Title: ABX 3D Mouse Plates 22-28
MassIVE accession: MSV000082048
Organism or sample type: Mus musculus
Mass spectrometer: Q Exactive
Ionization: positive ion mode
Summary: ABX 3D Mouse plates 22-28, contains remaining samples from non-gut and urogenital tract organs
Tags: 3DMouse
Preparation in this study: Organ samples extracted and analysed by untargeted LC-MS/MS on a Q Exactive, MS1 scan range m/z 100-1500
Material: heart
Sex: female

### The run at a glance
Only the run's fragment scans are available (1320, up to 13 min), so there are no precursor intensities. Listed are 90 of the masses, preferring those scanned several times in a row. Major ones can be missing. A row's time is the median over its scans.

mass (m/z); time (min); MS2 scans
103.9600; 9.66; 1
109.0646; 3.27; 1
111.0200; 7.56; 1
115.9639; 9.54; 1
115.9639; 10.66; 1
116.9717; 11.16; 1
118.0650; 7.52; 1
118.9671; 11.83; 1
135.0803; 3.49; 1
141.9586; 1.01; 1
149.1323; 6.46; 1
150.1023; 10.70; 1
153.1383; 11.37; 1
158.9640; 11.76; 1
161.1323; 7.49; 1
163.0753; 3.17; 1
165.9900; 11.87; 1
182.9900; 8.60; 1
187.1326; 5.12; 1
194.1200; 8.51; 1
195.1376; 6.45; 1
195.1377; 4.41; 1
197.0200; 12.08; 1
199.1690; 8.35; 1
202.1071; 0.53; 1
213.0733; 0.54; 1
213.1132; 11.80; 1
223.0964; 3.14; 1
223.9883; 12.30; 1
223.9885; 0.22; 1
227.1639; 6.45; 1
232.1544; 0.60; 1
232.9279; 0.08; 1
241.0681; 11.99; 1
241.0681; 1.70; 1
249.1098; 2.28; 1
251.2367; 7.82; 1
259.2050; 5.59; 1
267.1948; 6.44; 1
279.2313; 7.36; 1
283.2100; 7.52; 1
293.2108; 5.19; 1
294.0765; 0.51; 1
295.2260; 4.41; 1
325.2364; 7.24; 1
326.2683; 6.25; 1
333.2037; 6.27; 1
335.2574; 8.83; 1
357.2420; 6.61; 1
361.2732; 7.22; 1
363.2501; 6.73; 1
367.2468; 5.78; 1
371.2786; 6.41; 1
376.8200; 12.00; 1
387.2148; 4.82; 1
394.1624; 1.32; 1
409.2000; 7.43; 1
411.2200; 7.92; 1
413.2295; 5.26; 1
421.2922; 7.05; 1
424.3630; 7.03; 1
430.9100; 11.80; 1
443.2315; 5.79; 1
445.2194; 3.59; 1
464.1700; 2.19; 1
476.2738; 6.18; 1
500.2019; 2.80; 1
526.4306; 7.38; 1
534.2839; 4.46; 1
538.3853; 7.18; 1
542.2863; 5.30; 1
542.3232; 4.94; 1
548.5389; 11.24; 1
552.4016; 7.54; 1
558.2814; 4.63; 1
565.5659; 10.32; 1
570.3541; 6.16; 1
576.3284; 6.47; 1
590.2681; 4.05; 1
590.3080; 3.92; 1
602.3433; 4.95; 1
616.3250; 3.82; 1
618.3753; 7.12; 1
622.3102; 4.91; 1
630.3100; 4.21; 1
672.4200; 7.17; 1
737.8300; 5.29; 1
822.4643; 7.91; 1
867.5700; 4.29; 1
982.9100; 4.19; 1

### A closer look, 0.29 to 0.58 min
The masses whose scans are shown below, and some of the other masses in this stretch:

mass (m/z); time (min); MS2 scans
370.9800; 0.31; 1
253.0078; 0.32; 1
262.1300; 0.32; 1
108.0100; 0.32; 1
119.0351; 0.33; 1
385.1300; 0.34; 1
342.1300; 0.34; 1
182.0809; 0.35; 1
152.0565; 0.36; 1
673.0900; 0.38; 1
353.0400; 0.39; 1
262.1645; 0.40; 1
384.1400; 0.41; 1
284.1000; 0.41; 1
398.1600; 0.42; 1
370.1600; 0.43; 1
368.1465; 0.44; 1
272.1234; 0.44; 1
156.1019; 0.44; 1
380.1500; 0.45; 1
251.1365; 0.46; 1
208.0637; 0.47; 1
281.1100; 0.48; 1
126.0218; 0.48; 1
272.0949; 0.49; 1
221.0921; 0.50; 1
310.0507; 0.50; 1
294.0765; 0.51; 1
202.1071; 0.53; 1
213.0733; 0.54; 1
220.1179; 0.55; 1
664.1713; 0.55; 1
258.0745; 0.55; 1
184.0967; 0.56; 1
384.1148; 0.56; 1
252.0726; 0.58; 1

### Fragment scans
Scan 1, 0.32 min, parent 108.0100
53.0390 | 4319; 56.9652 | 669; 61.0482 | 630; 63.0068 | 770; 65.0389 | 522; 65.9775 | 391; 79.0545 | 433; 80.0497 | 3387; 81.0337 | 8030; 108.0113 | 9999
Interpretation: Formula: undetermined. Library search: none.

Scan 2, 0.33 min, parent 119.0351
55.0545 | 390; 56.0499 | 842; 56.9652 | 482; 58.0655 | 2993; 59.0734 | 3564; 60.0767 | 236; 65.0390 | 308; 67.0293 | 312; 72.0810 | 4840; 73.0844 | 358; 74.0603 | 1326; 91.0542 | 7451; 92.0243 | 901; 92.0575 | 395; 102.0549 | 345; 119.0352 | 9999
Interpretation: Losses from the precursor: HCN to 92.0243. Composition C5H3N4+; not identified further. This ion alone may not settle the call.

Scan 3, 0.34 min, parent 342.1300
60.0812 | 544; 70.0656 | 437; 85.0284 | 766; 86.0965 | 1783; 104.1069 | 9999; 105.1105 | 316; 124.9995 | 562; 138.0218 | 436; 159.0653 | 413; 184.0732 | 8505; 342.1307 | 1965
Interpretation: Peaks explained: 184.0732 C5H15NO4P+, 124.9995 C2H6O4P+, 104.1069 C5H14NO+, 86.0965 C5H12N+, 85.0284 C4H5O2+, 60.0812 C3H10N+. Ion C12H25NO8P+, likely [M+H]+ of C12H24NO8P; structure open. Confidence 0.84.
Ranked candidates:
- CC(=O)OCC(COP(=O)([O-])OCC[N+](C)(C)C)OC(C)=O as [M+H]+ (0.48)
- CC(=O)OC(C)C(=O)OCCOP(=O)(O)OCC[N+](C)(C)C as [M+H]+ (0.06)
- not listed (0.46)

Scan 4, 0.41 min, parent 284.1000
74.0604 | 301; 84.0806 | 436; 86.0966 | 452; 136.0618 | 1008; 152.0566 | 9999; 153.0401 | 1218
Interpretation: Tentatively Guanosine, Nc1nc2c(ncn2C2OC(CO)C(O)C2O)c(=O)[nH]1 or a related isomer (C10H13N5O5, [M+H]+). Confidence 0.57.
Ranked candidates for C10H13N5O5 [M+H]+:
- Guanosine, Nc1nc2c(ncn2C2OC(CO)C(O)C2O)c(=O)[nH]1 (0.18)
- not listed (0.82)

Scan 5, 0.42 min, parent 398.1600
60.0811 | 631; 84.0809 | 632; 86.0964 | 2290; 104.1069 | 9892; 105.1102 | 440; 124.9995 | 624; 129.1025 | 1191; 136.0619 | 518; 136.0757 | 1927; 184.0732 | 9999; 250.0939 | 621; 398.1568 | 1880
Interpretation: Small ions: 136.0757 C8H10NO+, 129.1025 C6H13N2O+, 104.1069 C5H14NO+, 86.0964 C5H12N+, 84.0809 C5H10N+. Often a marker: 136.0757 (tyrosine immonium), 104.1069 (choline); isomers are possible. Formula: undetermined. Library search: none.

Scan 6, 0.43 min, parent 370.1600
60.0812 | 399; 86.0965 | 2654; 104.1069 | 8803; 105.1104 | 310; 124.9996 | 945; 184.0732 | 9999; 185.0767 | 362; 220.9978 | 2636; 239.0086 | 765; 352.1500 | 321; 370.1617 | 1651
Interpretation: Tentatively the lipid LPC 6:1;O (C14H28NO8P, [M+H]+). Confidence 0.86.

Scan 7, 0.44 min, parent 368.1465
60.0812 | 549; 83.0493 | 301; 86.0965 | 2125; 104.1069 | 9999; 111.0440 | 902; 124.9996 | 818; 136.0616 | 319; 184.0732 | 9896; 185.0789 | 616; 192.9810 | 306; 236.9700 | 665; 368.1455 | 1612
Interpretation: Ion formula probably C14H27NO8P+. This ion alone may not settle the call. Confidence 0.51.

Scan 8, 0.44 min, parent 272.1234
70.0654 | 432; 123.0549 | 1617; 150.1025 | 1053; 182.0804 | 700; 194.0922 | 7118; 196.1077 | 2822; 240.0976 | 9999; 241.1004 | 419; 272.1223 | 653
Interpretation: Losses from the precursor: CH4O to 240.0976. Ion C11H18N3O5+, likely [M+H]+ of C11H17N3O5; structure open. Confidence 0.85.
Ranked candidates for C11H17N3O5 [M+H]+:
- COC(C)C(NC(Cc1cnc[nH]1)C(=O)O)C(=O)O (in silico) (0.14)
- not listed (0.86)

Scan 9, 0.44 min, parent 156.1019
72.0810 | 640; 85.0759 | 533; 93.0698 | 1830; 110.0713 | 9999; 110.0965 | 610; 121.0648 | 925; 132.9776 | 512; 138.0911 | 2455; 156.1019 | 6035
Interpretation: Losses from the precursor: H2O to 138.0911. Small ions: 138.0911 C8H12NO+, 110.0965 C7H12N+, 110.0713 C5H8N3+, 93.0698 C7H9+, 72.0810 C4H10N+. Often a marker: 110.0713 (histidine immonium); isomers are possible. Formula: undetermined. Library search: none.

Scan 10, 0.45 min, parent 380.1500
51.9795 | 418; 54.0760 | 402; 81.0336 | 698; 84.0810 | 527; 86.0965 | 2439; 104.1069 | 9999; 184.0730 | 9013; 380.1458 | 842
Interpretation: Small ions: 104.1069 C5H14NO+, 86.0965 C5H12N+, 84.0810 C5H10N+, 81.0336 C5H5O+. Often a marker: 104.1069 (choline); isomers are possible. Ranked ion formulas (unconfirmed): C22H22NO5+, score 0.30. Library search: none.

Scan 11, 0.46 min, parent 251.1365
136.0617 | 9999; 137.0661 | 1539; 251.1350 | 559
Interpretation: Ion formula probably C11H20N2NaO3+. This ion alone may not settle the call.

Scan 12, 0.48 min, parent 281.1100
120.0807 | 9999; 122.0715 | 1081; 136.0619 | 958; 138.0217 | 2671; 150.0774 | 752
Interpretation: Small ions: 120.0807 C8H10N+. Often a marker: 120.0807 (phenylalanine immonium); isomers are possible. Ranked ion formulas (unconfirmed): C17H17N2S+, score 0.68. Top candidate: [M+H]+ of C17H16N2S. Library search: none.

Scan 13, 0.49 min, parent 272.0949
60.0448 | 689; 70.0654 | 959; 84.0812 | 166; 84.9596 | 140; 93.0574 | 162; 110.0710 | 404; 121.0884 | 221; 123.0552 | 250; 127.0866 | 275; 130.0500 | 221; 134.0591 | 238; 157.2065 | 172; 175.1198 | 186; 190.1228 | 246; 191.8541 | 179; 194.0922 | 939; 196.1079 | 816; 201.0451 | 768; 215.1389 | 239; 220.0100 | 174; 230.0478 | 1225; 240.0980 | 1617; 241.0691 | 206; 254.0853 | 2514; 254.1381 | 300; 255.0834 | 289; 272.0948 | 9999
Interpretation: Losses from the precursor: H2O to 254.0853, C3H6 to 230.0478. Small ions: 130.0500 C5H8NO3+, 84.0812 C5H10N+, 70.0654 C4H8N+, 60.0448 C2H6NO+. Often a marker: 70.0654 (proline immonium); isomers are possible. Formula: undetermined. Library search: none.

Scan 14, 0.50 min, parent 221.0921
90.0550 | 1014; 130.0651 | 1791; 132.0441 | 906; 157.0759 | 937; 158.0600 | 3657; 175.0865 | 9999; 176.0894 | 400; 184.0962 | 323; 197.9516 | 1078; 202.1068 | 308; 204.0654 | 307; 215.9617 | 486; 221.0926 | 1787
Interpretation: Losses from the precursor: CH2O2 to 175.0865. Fragment formulas: 175.0865 C10H11N2O+, 158.0600 C10H8NO+. [M+H]+ of C11H12N2O3; best candidate, uncertain: Oxindolylalanine, NC(CC1C(=O)Nc2ccccc21)C(=O)O. Confidence 0.63.
Ranked candidates for C11H12N2O3 [M+H]+:
- Oxindolylalanine, NC(CC1C(=O)Nc2ccccc21)C(=O)O (0.63)
- O=C(O)C1CC2c3ccccc3NOC2N1 (0.04)
- 2-(3-amino-2-oxo-3,4-dihydro-1H-quinolin-4-yl)acetic acid, NC1C(=O)Nc2ccccc2C1CC(=O)O (0.04)
- O=C(O)C1CC2(O)c3ccccc3NC2N1 (0.03)
- not listed (0.26)

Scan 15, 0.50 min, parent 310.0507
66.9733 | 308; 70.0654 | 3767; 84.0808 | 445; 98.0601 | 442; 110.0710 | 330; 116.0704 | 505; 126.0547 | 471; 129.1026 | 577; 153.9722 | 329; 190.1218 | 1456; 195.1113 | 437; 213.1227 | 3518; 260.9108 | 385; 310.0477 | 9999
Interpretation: Small ions: 126.0547 C6H8NO2+, 110.0710 C5H8N3+, 98.0601 C5H8NO+, 84.0808 C5H10N+, 70.0654 C4H8N+. Often a marker: 70.0654 (proline immonium); isomers are possible. Formula: undetermined. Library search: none.

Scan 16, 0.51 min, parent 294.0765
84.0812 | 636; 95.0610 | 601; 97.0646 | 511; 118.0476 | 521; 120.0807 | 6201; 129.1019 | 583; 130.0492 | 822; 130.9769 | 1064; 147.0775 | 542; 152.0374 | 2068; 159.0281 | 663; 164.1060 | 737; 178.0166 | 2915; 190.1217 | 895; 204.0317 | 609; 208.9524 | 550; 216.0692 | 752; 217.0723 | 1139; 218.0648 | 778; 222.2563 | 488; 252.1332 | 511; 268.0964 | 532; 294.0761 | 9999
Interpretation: Small ions: 130.0492 C5H8NO3+, 129.1019 C6H13N2O+, 97.0646 C6H9O+, 84.0812 C5H10N+. Formula: undetermined. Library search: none.

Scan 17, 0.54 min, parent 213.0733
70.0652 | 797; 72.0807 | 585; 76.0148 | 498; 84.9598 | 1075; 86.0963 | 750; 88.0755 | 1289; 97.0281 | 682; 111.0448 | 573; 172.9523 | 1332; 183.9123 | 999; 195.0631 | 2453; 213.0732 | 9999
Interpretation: Losses from the precursor: H2O to 195.0631. Small ions: 70.0652 C4H8N+. Often a marker: 70.0652 (proline immonium); isomers are possible. Formula: undetermined. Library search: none.

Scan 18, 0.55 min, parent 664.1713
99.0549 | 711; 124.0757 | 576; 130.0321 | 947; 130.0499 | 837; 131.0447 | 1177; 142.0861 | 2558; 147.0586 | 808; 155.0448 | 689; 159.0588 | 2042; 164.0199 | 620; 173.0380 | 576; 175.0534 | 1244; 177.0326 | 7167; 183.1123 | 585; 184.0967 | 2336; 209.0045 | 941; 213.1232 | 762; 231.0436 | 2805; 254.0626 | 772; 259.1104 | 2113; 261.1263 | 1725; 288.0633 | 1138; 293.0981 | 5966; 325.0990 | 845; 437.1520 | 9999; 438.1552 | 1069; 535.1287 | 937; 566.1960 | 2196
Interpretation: Losses from the precursor: H3PO4 to 566.1960. Small ions: 155.0448 C6H7N2O3+, 142.0861 C7H12NO2+, 130.0499 C5H8NO3+, 124.0757 C7H10NO+, 99.0549 C4H7N2O+. Formula: undetermined. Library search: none.

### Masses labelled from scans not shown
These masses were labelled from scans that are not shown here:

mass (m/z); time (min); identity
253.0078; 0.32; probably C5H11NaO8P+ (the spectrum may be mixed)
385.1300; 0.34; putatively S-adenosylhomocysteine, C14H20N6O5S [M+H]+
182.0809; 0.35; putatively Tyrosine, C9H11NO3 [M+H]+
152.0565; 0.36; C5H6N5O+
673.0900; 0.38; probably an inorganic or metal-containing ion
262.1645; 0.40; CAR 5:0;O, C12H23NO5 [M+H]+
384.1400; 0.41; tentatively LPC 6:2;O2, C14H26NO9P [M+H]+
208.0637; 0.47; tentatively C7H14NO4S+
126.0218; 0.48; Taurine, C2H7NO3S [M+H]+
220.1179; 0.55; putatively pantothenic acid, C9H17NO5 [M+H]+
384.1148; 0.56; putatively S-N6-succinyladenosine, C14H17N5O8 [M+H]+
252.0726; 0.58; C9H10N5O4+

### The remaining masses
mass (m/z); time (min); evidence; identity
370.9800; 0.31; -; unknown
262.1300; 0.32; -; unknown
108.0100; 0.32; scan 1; unknown
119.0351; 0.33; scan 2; probably C5H3N4+
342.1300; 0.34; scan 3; probably C12H24NO8P [M+H]+
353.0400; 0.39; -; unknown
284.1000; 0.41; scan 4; tentatively Guanosine or an isomer, C10H13N5O5 [M+H]+
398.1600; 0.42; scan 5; unknown
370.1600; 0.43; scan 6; tentatively LPC 6:1;O, C14H28NO8P [M+H]+
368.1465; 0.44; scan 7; tentatively C14H27NO8P+
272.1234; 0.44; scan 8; probably C11H17N3O5 [M+H]+
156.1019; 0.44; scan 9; unknown
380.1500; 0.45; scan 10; unknown
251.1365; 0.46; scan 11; tentatively C11H20N2NaO3+
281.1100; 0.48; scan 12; unknown
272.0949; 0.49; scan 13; unknown
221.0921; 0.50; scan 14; tentatively Oxindolylalanine, C11H12N2O3 [M+H]+
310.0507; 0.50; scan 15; unknown
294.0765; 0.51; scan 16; unknown
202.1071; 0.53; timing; probably [M+H-H2O]+ of the molecule that gives 220.1179 (putatively pantothenic acid)
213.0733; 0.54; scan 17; unknown
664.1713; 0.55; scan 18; unknown
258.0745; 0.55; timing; probably [M+K]+ of the molecule that gives 220.1179 (putatively pantothenic acid)
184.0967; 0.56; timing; probably [M+H-2H2O]+ of the molecule that gives 220.1179 (putatively pantothenic acid)

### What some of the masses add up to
- At 0.55 min, 4 masses probably come from one molecule, putatively pantothenic acid (C9H17NO5): 220.1179 [M+H]+, 258.0745 [M+K]+, 202.1071 [M+H-H2O]+ and 184.0967 [M+H-2H2O]+.